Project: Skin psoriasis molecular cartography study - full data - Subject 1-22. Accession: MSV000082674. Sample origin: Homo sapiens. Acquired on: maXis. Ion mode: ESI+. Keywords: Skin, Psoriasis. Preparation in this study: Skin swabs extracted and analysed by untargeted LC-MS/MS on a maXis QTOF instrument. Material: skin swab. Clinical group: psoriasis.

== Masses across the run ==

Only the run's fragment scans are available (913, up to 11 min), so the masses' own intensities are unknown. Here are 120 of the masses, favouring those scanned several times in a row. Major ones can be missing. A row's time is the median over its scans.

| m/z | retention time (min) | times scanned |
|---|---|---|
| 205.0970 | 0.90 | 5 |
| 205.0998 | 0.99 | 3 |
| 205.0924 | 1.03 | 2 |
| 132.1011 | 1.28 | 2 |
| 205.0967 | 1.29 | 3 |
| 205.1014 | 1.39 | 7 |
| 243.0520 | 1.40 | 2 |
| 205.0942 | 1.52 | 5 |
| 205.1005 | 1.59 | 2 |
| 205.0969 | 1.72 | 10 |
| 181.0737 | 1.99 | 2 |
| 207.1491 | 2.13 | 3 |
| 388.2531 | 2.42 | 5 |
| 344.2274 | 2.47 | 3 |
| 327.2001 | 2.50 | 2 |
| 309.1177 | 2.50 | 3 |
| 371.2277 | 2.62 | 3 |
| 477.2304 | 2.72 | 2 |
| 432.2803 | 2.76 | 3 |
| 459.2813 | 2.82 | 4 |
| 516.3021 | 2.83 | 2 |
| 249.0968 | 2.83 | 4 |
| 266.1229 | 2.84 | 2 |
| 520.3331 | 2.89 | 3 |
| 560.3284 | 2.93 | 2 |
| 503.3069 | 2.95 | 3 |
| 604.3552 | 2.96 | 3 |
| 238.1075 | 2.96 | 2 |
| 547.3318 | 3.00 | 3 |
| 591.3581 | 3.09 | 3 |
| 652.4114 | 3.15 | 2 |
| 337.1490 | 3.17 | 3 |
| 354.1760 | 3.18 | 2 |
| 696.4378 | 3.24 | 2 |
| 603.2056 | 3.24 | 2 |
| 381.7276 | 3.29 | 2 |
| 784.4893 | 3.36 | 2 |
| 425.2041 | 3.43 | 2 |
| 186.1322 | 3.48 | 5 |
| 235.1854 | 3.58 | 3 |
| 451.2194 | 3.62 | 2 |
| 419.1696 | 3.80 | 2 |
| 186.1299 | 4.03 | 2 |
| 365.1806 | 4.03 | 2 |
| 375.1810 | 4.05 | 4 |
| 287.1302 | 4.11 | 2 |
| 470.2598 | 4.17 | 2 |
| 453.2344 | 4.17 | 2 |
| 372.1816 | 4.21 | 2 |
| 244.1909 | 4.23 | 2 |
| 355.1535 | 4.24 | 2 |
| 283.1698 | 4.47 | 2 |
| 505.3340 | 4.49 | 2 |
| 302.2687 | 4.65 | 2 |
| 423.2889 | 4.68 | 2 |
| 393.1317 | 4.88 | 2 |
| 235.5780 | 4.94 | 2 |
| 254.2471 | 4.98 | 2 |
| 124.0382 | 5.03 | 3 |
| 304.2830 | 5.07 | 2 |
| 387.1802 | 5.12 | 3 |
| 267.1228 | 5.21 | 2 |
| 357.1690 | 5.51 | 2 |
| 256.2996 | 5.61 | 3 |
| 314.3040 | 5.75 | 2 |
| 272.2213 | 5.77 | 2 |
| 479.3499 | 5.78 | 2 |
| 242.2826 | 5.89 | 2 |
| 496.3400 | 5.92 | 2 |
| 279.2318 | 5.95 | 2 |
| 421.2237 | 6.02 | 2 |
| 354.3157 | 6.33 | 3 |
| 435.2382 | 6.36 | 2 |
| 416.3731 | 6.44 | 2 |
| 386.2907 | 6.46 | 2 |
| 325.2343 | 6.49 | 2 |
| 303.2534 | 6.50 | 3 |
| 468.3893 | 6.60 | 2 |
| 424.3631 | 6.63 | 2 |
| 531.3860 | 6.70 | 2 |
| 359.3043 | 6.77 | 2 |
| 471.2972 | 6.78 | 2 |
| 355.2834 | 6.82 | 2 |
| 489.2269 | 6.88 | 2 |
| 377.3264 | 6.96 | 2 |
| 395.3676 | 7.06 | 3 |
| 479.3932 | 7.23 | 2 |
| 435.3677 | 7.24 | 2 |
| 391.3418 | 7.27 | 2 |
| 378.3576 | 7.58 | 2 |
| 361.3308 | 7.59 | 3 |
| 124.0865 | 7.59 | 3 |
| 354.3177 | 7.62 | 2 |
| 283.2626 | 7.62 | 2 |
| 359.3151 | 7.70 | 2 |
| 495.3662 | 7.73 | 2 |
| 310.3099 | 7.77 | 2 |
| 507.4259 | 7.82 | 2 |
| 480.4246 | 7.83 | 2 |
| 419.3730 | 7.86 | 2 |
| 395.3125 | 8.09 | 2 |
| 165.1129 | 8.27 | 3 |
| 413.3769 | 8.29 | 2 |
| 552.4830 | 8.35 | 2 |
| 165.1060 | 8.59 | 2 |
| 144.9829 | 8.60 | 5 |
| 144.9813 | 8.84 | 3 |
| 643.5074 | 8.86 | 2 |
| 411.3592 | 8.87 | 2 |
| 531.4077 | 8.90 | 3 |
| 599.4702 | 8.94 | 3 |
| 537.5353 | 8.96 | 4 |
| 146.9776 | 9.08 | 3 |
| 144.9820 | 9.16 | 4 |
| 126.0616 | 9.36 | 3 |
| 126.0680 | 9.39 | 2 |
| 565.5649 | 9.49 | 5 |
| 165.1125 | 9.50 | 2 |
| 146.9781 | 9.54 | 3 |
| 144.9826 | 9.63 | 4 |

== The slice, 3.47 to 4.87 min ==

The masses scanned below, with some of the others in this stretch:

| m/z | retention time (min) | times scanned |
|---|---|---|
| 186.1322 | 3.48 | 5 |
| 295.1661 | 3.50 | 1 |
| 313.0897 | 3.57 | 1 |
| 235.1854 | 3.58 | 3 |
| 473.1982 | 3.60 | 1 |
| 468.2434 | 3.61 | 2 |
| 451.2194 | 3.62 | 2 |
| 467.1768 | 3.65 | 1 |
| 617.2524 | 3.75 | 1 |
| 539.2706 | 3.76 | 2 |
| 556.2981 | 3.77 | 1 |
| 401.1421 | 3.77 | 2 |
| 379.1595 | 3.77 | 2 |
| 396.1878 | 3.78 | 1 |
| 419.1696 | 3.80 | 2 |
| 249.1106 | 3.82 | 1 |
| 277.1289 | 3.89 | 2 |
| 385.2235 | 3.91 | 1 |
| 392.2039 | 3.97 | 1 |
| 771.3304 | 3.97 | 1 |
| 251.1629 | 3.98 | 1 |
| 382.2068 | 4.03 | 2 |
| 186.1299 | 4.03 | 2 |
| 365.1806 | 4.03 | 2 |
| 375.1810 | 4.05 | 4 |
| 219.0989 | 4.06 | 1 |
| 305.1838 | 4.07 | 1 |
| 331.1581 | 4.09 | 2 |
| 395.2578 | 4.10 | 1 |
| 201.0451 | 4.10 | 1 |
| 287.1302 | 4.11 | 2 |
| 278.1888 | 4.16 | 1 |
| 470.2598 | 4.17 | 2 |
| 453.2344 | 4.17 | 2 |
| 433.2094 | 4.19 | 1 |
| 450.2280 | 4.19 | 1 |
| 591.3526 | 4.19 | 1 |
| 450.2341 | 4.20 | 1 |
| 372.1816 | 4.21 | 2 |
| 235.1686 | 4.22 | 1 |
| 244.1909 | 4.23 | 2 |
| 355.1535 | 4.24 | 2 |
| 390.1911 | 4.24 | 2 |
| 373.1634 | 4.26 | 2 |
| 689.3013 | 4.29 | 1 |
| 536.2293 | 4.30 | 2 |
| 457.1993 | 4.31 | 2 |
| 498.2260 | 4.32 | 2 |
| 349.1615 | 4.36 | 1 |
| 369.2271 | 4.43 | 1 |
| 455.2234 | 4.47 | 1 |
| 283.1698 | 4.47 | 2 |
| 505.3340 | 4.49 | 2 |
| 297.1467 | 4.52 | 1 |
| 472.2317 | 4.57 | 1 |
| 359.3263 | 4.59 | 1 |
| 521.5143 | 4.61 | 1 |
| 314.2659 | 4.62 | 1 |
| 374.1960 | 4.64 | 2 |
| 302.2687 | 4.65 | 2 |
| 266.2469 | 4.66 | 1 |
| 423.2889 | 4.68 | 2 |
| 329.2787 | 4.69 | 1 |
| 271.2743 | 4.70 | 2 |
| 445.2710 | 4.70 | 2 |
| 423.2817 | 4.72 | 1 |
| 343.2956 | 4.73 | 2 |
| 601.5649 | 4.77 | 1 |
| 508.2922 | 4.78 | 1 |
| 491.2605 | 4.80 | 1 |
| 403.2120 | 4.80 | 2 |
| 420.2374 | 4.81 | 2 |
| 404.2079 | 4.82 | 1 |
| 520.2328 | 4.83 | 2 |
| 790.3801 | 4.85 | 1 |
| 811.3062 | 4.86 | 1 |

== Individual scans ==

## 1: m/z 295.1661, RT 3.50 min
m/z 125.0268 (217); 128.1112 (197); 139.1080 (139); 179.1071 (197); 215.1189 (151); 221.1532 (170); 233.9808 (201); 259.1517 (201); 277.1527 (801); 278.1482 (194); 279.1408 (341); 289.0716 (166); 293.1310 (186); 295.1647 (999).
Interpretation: Tentative composition C15H23N2O4+. A better scan would help confirm this.

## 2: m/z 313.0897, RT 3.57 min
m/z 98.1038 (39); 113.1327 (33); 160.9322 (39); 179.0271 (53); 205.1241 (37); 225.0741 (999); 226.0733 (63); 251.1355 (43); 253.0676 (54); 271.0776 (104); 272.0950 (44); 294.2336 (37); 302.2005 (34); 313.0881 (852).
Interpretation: Tentative composition C12H18NaO8+. A better scan would help confirm this. Estimated probability 0.78.
Peak formulas, by exact mass: 225.0741: C9H14NaO5+; 253.0676: C10H14NaO6+; 271.0776: C10H16NaO7+; 313.0881: C12H18NaO8+ precursor

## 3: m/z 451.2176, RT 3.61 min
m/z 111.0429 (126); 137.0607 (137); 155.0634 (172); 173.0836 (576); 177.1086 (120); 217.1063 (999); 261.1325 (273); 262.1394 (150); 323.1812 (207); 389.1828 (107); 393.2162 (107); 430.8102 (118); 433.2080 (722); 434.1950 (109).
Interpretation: Likely formula C20H34O11 ([M+H]+, ion C20H35O11+). Estimated probability 0.92. Class: Carboxylic acids and derivatives. A better scan would help confirm this.
Peak formulas, by exact mass: 137.0607: C8H9O2+; 217.1063: C10H17O5+; 261.1325: C12H21O6+; 389.1828: C18H29O9+; 433.2080: C20H33O10+
Candidates for C20H34O11 [M+H]+, with the chance of each: O=C(O)CCCCC(=O)OCCOCCOC(=O)CCCCC(=O)OCCOCCO (in silico), p=0.07; O=C(CCCCC(=O)OCCOCCOC(=O)CCCCC(=O)OCCO)OCCO (in silico), p=0.05; something else, p=0.88

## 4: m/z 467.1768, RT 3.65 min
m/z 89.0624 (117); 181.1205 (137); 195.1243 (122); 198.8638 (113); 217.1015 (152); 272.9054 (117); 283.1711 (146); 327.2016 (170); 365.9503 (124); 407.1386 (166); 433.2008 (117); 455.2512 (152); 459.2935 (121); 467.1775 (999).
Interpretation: Tentative composition C23H28N2NaO7+. This ion alone may not settle the call.

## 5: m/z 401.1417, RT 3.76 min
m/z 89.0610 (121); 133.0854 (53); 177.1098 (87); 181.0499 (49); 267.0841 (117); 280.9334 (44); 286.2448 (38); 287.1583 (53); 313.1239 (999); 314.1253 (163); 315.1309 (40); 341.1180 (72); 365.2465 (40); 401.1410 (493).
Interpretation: Low-mass fragments fit 89.0610 C4H9O2+. Formula: undetermined. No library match.

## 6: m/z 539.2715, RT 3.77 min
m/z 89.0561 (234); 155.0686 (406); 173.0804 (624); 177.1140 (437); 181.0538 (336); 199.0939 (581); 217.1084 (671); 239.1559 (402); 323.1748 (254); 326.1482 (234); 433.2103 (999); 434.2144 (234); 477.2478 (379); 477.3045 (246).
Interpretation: Tentative composition C24H43O13+. A better scan would help confirm this. Much of the strong signal is not assigned to this ion.

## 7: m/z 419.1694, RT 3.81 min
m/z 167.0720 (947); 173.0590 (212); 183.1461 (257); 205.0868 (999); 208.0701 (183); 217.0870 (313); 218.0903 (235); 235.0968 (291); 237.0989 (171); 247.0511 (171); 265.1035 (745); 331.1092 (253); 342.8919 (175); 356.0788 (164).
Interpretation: [M+H]+ of C22H26O8; best candidate, uncertain: syringaresinol, COc1cc(C2OCC3C(c4cc(OC)c(O)c(OC)c4)OCC23)cc(OC)c1O. Much of the strong signal is not assigned to this ion.

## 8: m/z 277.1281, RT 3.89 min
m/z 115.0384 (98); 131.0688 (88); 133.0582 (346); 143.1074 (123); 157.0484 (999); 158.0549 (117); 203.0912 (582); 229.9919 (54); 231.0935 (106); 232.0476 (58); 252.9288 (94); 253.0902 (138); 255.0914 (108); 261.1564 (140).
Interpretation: Likely Triethyl citrate, CCOC(=O)CC(O)(CC(=O)OCC)C(=O)OCC (C12H20O7, [M+H]+). Estimated probability 0.71. Class: Carboxylic acids and derivatives.
Peak formulas, by exact mass: 115.0384: C5H7O3+; 143.1074: C8H15O2+; 157.0484: C7H9O4+; 203.0912: C9H15O5+
Candidates for C12H20O7 [M+H]+, with the chance of each: Triethyl citrate, CCOC(=O)CC(O)(CC(=O)OCC)C(=O)OCC, p=0.71; something else, p=0.29

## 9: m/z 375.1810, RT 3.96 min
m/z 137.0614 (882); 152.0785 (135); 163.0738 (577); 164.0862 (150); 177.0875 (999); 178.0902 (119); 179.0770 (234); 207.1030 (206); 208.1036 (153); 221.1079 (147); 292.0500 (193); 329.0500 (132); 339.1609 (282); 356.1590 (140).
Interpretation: The ion is C21H27O6+. A better scan would help confirm this. Much of the strong signal is not assigned to this ion.

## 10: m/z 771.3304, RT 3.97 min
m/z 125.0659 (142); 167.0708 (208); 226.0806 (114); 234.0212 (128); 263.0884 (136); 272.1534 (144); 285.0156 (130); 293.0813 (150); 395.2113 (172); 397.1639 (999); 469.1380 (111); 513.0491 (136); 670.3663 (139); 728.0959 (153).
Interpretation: [2M+Na]+ of C21H26O6; a weak lead is Hexahydrocurcumin, COc1cc(CCC(=O)CC(O)CCc2ccc(O)c(OC)c2)ccc1O or something close to it. This ion alone may not settle the call. Estimated probability 0.69.
Peak formulas, by exact mass: 167.0708: C9H11O3+; 263.0884: C12H16NaO5+; 293.0813: C18H13O4+; 469.1380: C21H25O12+

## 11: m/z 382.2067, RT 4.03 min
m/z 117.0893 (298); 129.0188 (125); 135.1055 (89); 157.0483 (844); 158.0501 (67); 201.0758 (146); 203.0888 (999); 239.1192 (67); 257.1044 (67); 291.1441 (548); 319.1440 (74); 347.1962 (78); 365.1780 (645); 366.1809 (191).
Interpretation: The ion is C16H32NO9+. A better scan would help confirm this.

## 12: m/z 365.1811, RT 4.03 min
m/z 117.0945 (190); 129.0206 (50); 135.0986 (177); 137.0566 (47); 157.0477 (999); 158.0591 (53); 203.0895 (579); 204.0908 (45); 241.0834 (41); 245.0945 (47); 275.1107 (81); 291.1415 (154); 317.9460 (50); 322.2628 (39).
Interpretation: The ion is C16H29O9+. This ion alone may not settle the call. Much of the strong signal is not assigned to this ion.

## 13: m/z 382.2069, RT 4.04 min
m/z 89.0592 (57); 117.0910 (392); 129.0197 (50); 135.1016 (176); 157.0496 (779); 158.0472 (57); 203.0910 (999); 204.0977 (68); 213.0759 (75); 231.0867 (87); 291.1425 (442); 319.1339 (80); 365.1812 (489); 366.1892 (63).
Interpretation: Likely formula C16H28O9 ([M+NH4]+, ion C16H32NO9+). Estimated probability 0.94. Class: Carboxylic acids and derivatives.
Peak formulas, by exact mass: 89.0592: C4H9O2+; 117.0910: C6H13O2+; 135.1016: C6H15O3+; 157.0496: C7H9O4+; 203.0910: C9H15O5+; 291.1425: C13H23O7+; 365.1812: C16H29O9+

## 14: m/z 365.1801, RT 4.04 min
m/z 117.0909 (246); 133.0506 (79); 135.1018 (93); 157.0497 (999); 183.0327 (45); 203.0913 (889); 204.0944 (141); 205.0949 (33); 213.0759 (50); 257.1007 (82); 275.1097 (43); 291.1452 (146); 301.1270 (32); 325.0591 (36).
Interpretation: Comes out with scan 13, and the two masses fit one molecule, C16H28O9, as [M+NH4]+ there and [M+H]+ here. That would make the ion C16H29O9+.
Peak formulas, by exact mass: 117.0909: C6H13O2+; 133.0506: C5H9O4+; 135.1018: C6H15O3+; 157.0497: C7H9O4+; 203.0913: C9H15O5+; 291.1452: C13H23O7+
Candidates for C16H28O9 [M+H]+, with the chance of each: CCOCCOCCOC(=O)CC(O)(CC(=O)OCC)C(=O)OCC (in silico), p=0.19; something else, p=0.81

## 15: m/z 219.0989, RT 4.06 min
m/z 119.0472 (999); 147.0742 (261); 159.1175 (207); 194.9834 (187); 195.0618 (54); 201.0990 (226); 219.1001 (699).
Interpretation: Likely formula C11H16O3 ([M+Na]+, ion C11H16NaO3+). Estimated probability 0.74.
Peak formulas, by exact mass: 119.0472: C6H8NaO+; 219.1001: C11H16NaO3+ precursor

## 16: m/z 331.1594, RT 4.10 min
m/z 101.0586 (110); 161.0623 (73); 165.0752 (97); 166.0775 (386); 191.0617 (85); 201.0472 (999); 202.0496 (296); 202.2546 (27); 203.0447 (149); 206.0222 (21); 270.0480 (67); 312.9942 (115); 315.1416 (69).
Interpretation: Likely formula C19H23ClN2O ([M+H]+, ion C19H24ClN2O+). A better scan would help confirm this. Estimated probability 0.79.
Peak formulas, by exact mass: 166.0775: C13H10+•; 191.0617: C12H12Cl+; 201.0472: C13H10Cl+
Candidates for C19H23ClN2O [M+H]+, with the chance of each: 2-[4-[(4-chlorophenyl)-phenylmethyl]piperazin-1-yl]ethanol, OCCN1CCN(C(c2ccccc2)c2ccc(Cl)cc2)CC1, p=0.11; 1-[4-[(4-chlorophenyl)-phenylmethyl]piperazin-1-yl]ethanol, CC(O)N1CCN(C(c2ccccc2)c2ccc(Cl)cc2)CC1, p=0.03; something else, p=0.86

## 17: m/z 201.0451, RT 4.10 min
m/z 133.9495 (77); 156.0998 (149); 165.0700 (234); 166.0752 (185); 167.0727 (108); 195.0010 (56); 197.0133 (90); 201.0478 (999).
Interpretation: The ion is C13H10Cl+. A better scan would help confirm this.

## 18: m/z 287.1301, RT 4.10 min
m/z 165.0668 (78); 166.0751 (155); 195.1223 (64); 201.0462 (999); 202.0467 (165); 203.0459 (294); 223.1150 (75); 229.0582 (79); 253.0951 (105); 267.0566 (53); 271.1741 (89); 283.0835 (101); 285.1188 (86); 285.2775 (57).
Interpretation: [M+H]+ of C17H19ClN2; best candidate, uncertain: 1-[(4-Chlorophenyl)phenylmethyl]piperazine, Clc1ccc(C(c2ccccc2)N2CCNCC2)cc1. Estimated probability 0.66. Class: Benzene and substituted derivatives. A better scan would help confirm this.
Peak formulas, by exact mass: 201.0462: C13H10Cl+
Candidates for C17H19ClN2 [M+H]+, with the chance of each: 1-[(4-Chlorophenyl)phenylmethyl]piperazine, Clc1ccc(C(c2ccccc2)N2CCNCC2)cc1, p=0.66; something else, p=0.34

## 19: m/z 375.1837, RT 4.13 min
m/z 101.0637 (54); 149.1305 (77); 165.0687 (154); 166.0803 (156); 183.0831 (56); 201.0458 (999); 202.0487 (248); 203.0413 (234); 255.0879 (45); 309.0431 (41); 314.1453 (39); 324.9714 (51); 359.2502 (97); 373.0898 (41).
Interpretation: Likely Hydroxyzine, OCCOCCN1CCN(C(c2ccccc2)c2ccc(Cl)cc2)CC1 (C21H27ClN2O2, [M+H]+). Estimated probability 0.79. Class: Benzene and substituted derivatives. A better scan would help confirm this.
Peak formulas, by exact mass: 255.0879: C12H16ClN2O2+
Candidates for C21H27ClN2O2 [M+H]+, with the chance of each: Hydroxyzine, OCCOCCN1CCN(C(c2ccccc2)c2ccc(Cl)cc2)CC1, p=0.79; something else, p=0.21

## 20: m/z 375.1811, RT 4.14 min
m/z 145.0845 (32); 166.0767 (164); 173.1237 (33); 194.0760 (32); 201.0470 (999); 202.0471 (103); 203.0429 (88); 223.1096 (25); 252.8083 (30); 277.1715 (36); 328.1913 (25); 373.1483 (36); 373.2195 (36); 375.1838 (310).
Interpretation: Likely Hydroxyzine, OCCOCCN1CCN(C(c2ccccc2)c2ccc(Cl)cc2)CC1 (C21H27ClN2O2, [M+H]+). Estimated probability 0.79. Class: Benzene and substituted derivatives. A better scan would help confirm this.
Peak formulas, by exact mass: 201.0470: C13H10Cl+ (piece *C(c1ccccc1)c1ccc(Cl)cc1); 375.1838: C21H28ClN2O2+ precursor
Candidates for C21H27ClN2O2 [M+H]+, with the chance of each: Hydroxyzine, OCCOCCN1CCN(C(c2ccccc2)c2ccc(Cl)cc2)CC1, p=0.79; something else, p=0.21

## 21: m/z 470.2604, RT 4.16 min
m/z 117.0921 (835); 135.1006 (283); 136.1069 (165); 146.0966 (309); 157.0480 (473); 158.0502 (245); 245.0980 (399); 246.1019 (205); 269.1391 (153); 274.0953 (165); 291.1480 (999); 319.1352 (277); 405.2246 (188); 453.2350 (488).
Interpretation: Precursor loses NH3 to 453.2350. Low-mass fragments fit 146.0966 C10H12N+, 135.1006 C6H15O3+, 117.0921 C6H13O2+. Formula: undetermined. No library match.

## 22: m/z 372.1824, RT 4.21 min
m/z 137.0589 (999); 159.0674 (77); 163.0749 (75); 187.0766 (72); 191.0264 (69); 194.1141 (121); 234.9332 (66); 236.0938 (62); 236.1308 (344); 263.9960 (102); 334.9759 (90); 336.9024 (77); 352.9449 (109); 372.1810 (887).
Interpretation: Tentative composition C21H26NO5+. A better scan would help confirm this. Estimated probability 0.86.
Peak formulas, by exact mass: 137.0589: C8H9O2+; 163.0749: C10H11O2+; 187.0766: C12H11O2+; 236.0938: C12H14NO4+; 372.1810: C21H26NO5+ precursor

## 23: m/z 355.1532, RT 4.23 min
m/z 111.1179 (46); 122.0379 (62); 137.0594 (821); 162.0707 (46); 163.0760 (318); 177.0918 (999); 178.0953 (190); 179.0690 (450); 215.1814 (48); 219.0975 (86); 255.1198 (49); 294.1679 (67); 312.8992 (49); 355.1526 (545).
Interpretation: Likely formula C21H22O5 ([M+H]+, ion C21H23O5+). A better scan would help confirm this. Estimated probability 0.80.
Peak formulas, by exact mass: 111.1179: C8H15+; 137.0594: C8H9O2+; 163.0760: C10H11O2+; 177.0918: C11H13O2+; 355.1526: C21H23O5+ precursor

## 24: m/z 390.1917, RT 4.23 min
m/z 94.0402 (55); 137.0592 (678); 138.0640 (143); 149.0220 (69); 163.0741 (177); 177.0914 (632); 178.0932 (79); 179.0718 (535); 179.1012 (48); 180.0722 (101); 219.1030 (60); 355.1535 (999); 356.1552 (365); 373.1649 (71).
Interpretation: [M+NH4]+ of C21H24O6; best candidate, uncertain: Tetrahydrocurcumin, COc1cc(CCC(=O)CC(=O)CCc2ccc(O)c(OC)c2)ccc1O. Estimated probability 0.64. Class: Diarylheptanoids.
Peak formulas, by exact mass: 137.0592: C8H9O2+; 177.0914: C11H13O2+; 179.0718: C10H11O3+; 219.1030: C13H15O3+; 355.1535: C21H23O5+; 373.1649: C21H25O6+
Candidates for C21H24O6 [M+NH4]+, with the chance of each: Tetrahydrocurcumin, COc1cc(CCC(=O)CC(=O)CCc2ccc(O)c(OC)c2)ccc1O, p=0.64; COc1ccc(CCC(=O)CC(=O)CCc2ccc(O)c(OC)c2)cc1O, p=0.13; 1,7-bis(3-hydroxy-4-methoxyphenyl)heptane-3,5-dione, COc1ccc(CCC(=O)CC(=O)CCc2ccc(OC)c(O)c2)cc1O, p=0.09; COc1cc(CCC(=O)CC(=O)CCc2ccc(O)c(CO)c2)ccc1O, p=0.03; something else, p=0.11

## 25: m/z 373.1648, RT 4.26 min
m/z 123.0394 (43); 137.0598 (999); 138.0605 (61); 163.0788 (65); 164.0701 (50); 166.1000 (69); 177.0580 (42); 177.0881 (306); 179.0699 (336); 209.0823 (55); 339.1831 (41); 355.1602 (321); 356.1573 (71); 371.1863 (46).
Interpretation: Comes out with scan 24, and the two masses fit one molecule, C21H24O6, as [M+NH4]+ there and [M+H]+ here. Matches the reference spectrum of Tetrahydrocurcumin. Formula C21H24O6, ion [M+H]+, structure O=C(CCc1ccc(O)c(OC)c1)CC(=O)CCc1ccc(O)c(OC)c1. Belongs to Phenylpropanoids and polyketides / Diarylheptanoids.
Peak formulas, by exact mass: 137.0598: C8H9O2+ (piece *Cc1ccc(O)c(OC)c1); 179.0699: C10H11O3+ (piece *C(=O)CCc1ccc(O)c(OC)c1)

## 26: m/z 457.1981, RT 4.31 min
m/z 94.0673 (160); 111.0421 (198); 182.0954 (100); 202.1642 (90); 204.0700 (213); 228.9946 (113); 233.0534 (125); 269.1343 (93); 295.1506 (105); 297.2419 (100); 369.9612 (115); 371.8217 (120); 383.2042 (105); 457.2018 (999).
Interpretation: The ion is C24H31FNaO6+. This ion alone may not settle the call.

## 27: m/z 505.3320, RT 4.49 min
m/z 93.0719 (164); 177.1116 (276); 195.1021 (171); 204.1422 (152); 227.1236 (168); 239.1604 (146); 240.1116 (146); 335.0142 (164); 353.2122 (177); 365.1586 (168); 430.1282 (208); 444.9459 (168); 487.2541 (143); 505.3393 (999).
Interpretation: Tentative composition C24H50NaO9+. This ion alone may not settle the call.

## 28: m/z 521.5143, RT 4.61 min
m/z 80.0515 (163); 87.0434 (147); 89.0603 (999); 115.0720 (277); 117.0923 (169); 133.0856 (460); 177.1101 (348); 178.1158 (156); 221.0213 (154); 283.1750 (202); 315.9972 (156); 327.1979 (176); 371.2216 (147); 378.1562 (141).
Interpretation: Low-mass fragments fit 117.0923 C6H13O2+, 89.0603 C4H9O2+, 87.0434 C4H7O2+. Possible markers: 89.0603 (polyethylene glycol unit). Formula: undetermined. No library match.

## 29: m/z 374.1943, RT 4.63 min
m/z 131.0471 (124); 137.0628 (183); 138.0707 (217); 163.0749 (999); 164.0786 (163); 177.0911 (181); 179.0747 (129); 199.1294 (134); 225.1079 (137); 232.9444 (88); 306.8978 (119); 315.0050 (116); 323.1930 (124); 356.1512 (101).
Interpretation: Tentative composition C21H28NO5+. A better scan would help confirm this. Much of the strong signal is not assigned to this ion.

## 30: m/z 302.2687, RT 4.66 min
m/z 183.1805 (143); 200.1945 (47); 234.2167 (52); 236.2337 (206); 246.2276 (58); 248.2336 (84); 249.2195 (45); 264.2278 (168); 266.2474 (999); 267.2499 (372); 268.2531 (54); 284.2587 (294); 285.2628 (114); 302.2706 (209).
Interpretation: Likely formula C17H35NO3 ([M+H]+, ion C17H36NO3+). A better scan would help confirm this. Estimated probability 0.72.
Peak formulas, by exact mass: 266.2474: C17H32NO+; 284.2587: C17H34NO2+; 302.2706: C17H36NO3+ precursor
Candidates for C17H35NO3 [M+H]+, with the chance of each: 2-dodecyl-5-(hydroxymethyl)pyrrolidine-3,4-diol, CCCCCCCCCCCCC1NC(CO)C(O)C1O, p=0.06; 2-(hydroxymethyl)-6-undecylpiperidine-3,4-diol, CCCCCCCCCCCC1CC(O)C(O)C(CO)N1, p=0.04; something else, p=0.90

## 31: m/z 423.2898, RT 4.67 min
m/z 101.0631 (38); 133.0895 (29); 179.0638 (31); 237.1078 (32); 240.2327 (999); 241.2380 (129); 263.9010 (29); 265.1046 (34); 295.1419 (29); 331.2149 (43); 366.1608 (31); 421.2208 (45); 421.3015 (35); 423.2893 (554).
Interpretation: [M+H]+ of C20H42N2O5S; probably CCCCCCCCCCCC(=O)NCCC[N+](C)(C)CC(O)CS(=O)(=O)[O-] or a near isomer. Estimated probability 0.77. Class: Fatty Acyls.
Peak formulas, by exact mass: 240.2327: C15H30NO+; 423.2893: C20H43N2O5S+ precursor

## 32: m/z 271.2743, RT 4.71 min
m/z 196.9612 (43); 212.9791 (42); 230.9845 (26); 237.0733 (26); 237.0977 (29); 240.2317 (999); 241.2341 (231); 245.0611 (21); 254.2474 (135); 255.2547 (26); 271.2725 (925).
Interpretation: [M+H]+ of C16H34N2O; a weak lead is putrescine-C12:0, CCCCCCCCCCCC(=O)NCCCCN or something close to it. A better scan would help confirm this. Estimated probability 0.69.
Peak formulas, by exact mass: 240.2317: C15H30NO+; 254.2474: C16H32NO+; 271.2725: C16H35N2O+ precursor

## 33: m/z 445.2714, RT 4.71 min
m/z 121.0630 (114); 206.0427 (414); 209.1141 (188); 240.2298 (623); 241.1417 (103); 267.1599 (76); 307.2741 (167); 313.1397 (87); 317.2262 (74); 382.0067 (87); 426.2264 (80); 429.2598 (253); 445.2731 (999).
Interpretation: Elutes with scan 31, and the two masses fit one molecule, C20H42N2O5S, as [M+H]+ there and [M+Na]+ here. The ion is then C20H42N2NaO5S+.

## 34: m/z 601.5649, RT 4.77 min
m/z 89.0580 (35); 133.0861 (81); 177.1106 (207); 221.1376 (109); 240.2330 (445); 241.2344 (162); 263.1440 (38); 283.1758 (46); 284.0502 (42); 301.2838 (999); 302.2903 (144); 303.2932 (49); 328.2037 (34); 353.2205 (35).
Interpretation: The ion is C34H73N4O4+. Estimated probability 0.91.
Peak formulas, by exact mass: 240.2330: C15H30NO+; 301.2838: C17H37N2O2+

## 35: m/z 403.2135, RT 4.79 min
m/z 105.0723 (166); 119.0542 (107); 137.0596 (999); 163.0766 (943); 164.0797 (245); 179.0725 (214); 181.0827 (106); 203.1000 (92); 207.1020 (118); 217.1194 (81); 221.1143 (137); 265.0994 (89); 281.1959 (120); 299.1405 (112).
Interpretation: Likely formula C23H30O6 ([M+H]+, ion C23H31O6+). A better scan would help confirm this. Estimated probability 0.73.
Peak formulas, by exact mass: 137.0596: C8H9O2+; 163.0766: C10H11O2+; 207.1020: C12H15O3+
Candidates for C23H30O6 [M+H]+, with the chance of each: CCOC(CCc1ccc(O)c(OC)c1)CC(=O)CCc1ccc(O)c(OC)c1 (in silico), p=0.14; something else, p=0.86

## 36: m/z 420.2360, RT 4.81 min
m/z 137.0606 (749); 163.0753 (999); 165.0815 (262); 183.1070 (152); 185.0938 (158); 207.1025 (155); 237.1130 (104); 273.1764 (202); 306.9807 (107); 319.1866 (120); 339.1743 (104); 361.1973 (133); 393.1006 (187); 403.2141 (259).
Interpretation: Elutes with scan 35, and the two masses fit one molecule, C23H30O6, as [M+H]+ there and [M+NH4]+ here. So this ion is probably C23H34NO6+.
Peak formulas, by exact mass: 137.0606: C8H9O2+; 163.0753: C10H11O2+; 207.1025: C12H15O3+; 237.1130: C13H17O4+; 403.2141: C23H31O6+

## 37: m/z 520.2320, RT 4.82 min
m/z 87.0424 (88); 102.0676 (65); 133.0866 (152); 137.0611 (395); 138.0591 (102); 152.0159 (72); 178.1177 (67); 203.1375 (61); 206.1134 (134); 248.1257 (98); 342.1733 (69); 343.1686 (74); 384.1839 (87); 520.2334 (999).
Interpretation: Low-mass fragments fit 137.0611 C8H9O2+, 133.0866 C6H13O3+. Possible markers: 133.0866 (polyethylene glycol unit). Formula: undetermined. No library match.

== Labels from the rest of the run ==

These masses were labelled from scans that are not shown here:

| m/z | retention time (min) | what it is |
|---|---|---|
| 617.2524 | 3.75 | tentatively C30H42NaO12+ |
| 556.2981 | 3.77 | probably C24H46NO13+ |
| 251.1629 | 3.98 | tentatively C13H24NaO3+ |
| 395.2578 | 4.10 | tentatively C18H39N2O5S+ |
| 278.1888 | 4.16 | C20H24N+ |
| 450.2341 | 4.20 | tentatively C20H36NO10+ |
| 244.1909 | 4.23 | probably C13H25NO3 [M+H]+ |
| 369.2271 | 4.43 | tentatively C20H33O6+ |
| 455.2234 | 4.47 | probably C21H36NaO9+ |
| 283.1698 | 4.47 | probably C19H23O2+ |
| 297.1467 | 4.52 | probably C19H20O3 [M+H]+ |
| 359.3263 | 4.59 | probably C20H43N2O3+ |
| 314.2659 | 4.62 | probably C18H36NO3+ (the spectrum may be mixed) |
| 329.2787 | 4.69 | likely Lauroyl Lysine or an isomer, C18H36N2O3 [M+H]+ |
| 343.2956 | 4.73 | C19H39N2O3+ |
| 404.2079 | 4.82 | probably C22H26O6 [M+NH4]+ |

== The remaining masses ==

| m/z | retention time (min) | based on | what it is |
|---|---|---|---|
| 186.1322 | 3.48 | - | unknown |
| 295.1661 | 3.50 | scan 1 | tentatively C15H23N2O4+ |
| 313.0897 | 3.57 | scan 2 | tentatively C12H18NaO8+ |
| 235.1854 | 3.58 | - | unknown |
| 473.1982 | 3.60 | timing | probably [M+Na]+ of the molecule that gives 451.2194 (C20H34O11) |
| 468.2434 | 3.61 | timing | probably [M+NH4]+ of the molecule that gives 451.2194 (C20H34O11) |
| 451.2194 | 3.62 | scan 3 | probably C20H34O11 [M+H]+ |
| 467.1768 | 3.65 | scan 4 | tentatively C23H28N2NaO7+ |
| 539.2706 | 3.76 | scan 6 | tentatively C24H43O13+ (the spectrum may be mixed) |
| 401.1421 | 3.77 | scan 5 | unknown |
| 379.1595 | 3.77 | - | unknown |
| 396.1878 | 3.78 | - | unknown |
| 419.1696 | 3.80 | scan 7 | tentatively syringaresinol, C22H26O8 [M+H]+ (the spectrum may be mixed) |
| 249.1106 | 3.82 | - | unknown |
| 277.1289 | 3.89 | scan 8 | likely Triethyl citrate, C12H20O7 [M+H]+, usually a lab contaminant |
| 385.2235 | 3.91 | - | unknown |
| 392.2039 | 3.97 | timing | probably [M+NH4]+ of the molecule that gives 771.3304 (tentatively Hexahydrocurcumin or an isomer) |
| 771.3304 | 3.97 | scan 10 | tentatively Hexahydrocurcumin or an isomer, C21H26O6 [2M+Na]+ |
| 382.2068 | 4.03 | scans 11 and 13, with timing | probably [M+NH4]+ of the molecule that gives 365.1806 (C16H28O9) |
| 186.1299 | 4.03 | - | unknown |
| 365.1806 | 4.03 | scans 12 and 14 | probably C16H28O9 [M+H]+ |
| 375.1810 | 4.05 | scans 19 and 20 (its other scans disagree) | likely Hydroxyzine, C21H27ClN2O2 [M+H]+ |
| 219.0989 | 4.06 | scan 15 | probably C11H16O3 [M+Na]+ |
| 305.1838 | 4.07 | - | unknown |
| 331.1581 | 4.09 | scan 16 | probably C19H23ClN2O [M+H]+ |
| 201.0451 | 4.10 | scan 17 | probably C13H10Cl+ |
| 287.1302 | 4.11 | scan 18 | tentatively 1-[(4-Chlorophenyl)phenylmethyl]piperazine, C17H19ClN2 [M+H]+ |
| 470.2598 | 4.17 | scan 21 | unknown |
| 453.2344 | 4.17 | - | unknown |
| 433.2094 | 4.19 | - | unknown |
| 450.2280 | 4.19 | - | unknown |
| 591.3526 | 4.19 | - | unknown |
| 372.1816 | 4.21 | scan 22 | tentatively C21H26NO5+ |
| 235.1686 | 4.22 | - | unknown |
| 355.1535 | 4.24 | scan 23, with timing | probably [M+H-H2O]+ of the molecule that gives 373.1634 (putatively Tetrahydrocurcumin) |
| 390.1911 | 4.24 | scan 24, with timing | probably [M+NH4]+ of the molecule that gives 373.1634 (putatively Tetrahydrocurcumin) |
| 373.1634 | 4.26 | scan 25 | putatively Tetrahydrocurcumin, C21H24O6 [M+H]+ |
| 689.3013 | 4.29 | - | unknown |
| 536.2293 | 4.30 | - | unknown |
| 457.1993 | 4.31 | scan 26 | probably C24H31FNaO6+ |
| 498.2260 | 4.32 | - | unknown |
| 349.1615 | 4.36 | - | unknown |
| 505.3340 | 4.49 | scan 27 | tentatively C24H50NaO9+ |
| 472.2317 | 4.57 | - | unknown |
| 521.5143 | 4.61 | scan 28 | unknown |
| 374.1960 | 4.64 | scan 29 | tentatively C21H28NO5+ (the spectrum may be mixed) |
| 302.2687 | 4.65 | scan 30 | probably C17H35NO3 [M+H]+ |
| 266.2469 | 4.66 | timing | probably [M+H-2H2O]+ of the molecule that gives 302.2687 (C17H35NO3) |
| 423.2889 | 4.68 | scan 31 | likely CCCCCCCCCCCC(=O)NCCC[N+](C)(C)CC(O)CS(=O)(=O)[O-] or an isomer, C20H42N2O5S [M+H]+, usually a lab contaminant |
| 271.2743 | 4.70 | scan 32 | tentatively putrescine-C12:0 or an isomer, C16H34N2O [M+H]+ |
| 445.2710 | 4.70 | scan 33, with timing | probably [M+Na]+ of the molecule that gives 423.2889 (C20H42N2O5S), usually a lab contaminant |
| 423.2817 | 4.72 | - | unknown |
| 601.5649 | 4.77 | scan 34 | C34H73N4O4+ |
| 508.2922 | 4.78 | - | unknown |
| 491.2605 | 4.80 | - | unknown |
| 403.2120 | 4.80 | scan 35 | probably C23H30O6 [M+H]+ |
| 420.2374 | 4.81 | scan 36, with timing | probably [M+NH4]+ of the molecule that gives 403.2120 (C23H30O6) |
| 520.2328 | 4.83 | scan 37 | unknown |
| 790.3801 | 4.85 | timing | probably [2M+NH4]+ of the molecule that gives 404.2079 (C22H26O6) |
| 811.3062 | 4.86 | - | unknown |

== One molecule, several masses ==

- At 3.62 min, 3 masses probably come from one molecule, C20H34O11: 451.2194 [M+H]+, 473.1982 [M+Na]+ and 468.2434 [M+NH4]+.
- At 3.97 min, 2 masses probably come from one molecule, tentatively Hexahydrocurcumin or an isomer (C21H26O6): 771.3304 [2M+Na]+ and 392.2039 [M+NH4]+.
- At 4.03 min, 2 masses probably come from one molecule, C16H28O9: 365.1806 [M+H]+ and 382.2068 [M+NH4]+.
- At 4.26 min, 3 masses probably come from one molecule, putatively Tetrahydrocurcumin (C21H24O6): 373.1634 [M+H]+, 390.1911 [M+NH4]+ and 355.1535 [M+H-H2O]+.
- At 4.65 min, 2 masses probably come from one molecule, C17H35NO3: 302.2687 [M+H]+ and 266.2469 [M+H-2H2O]+.
- At 4.68 min, 2 masses probably come from one molecule, likely CCCCCCCCCCCC(=O)NCCC[N+](C)(C)CC(O)CS(=O)(=O)[O-] or an isomer (C20H42N2O5S), usually a lab contaminant: 423.2889 [M+H]+ and 445.2710 [M+Na]+.
- At 4.80 min, 2 masses probably come from one molecule, C23H30O6: 403.2120 [M+H]+ and 420.2374 [M+NH4]+.
- At 4.82 min, 2 masses probably come from one molecule, C22H26O6: 404.2079 [M+NH4]+ and 790.3801 [2M+NH4]+.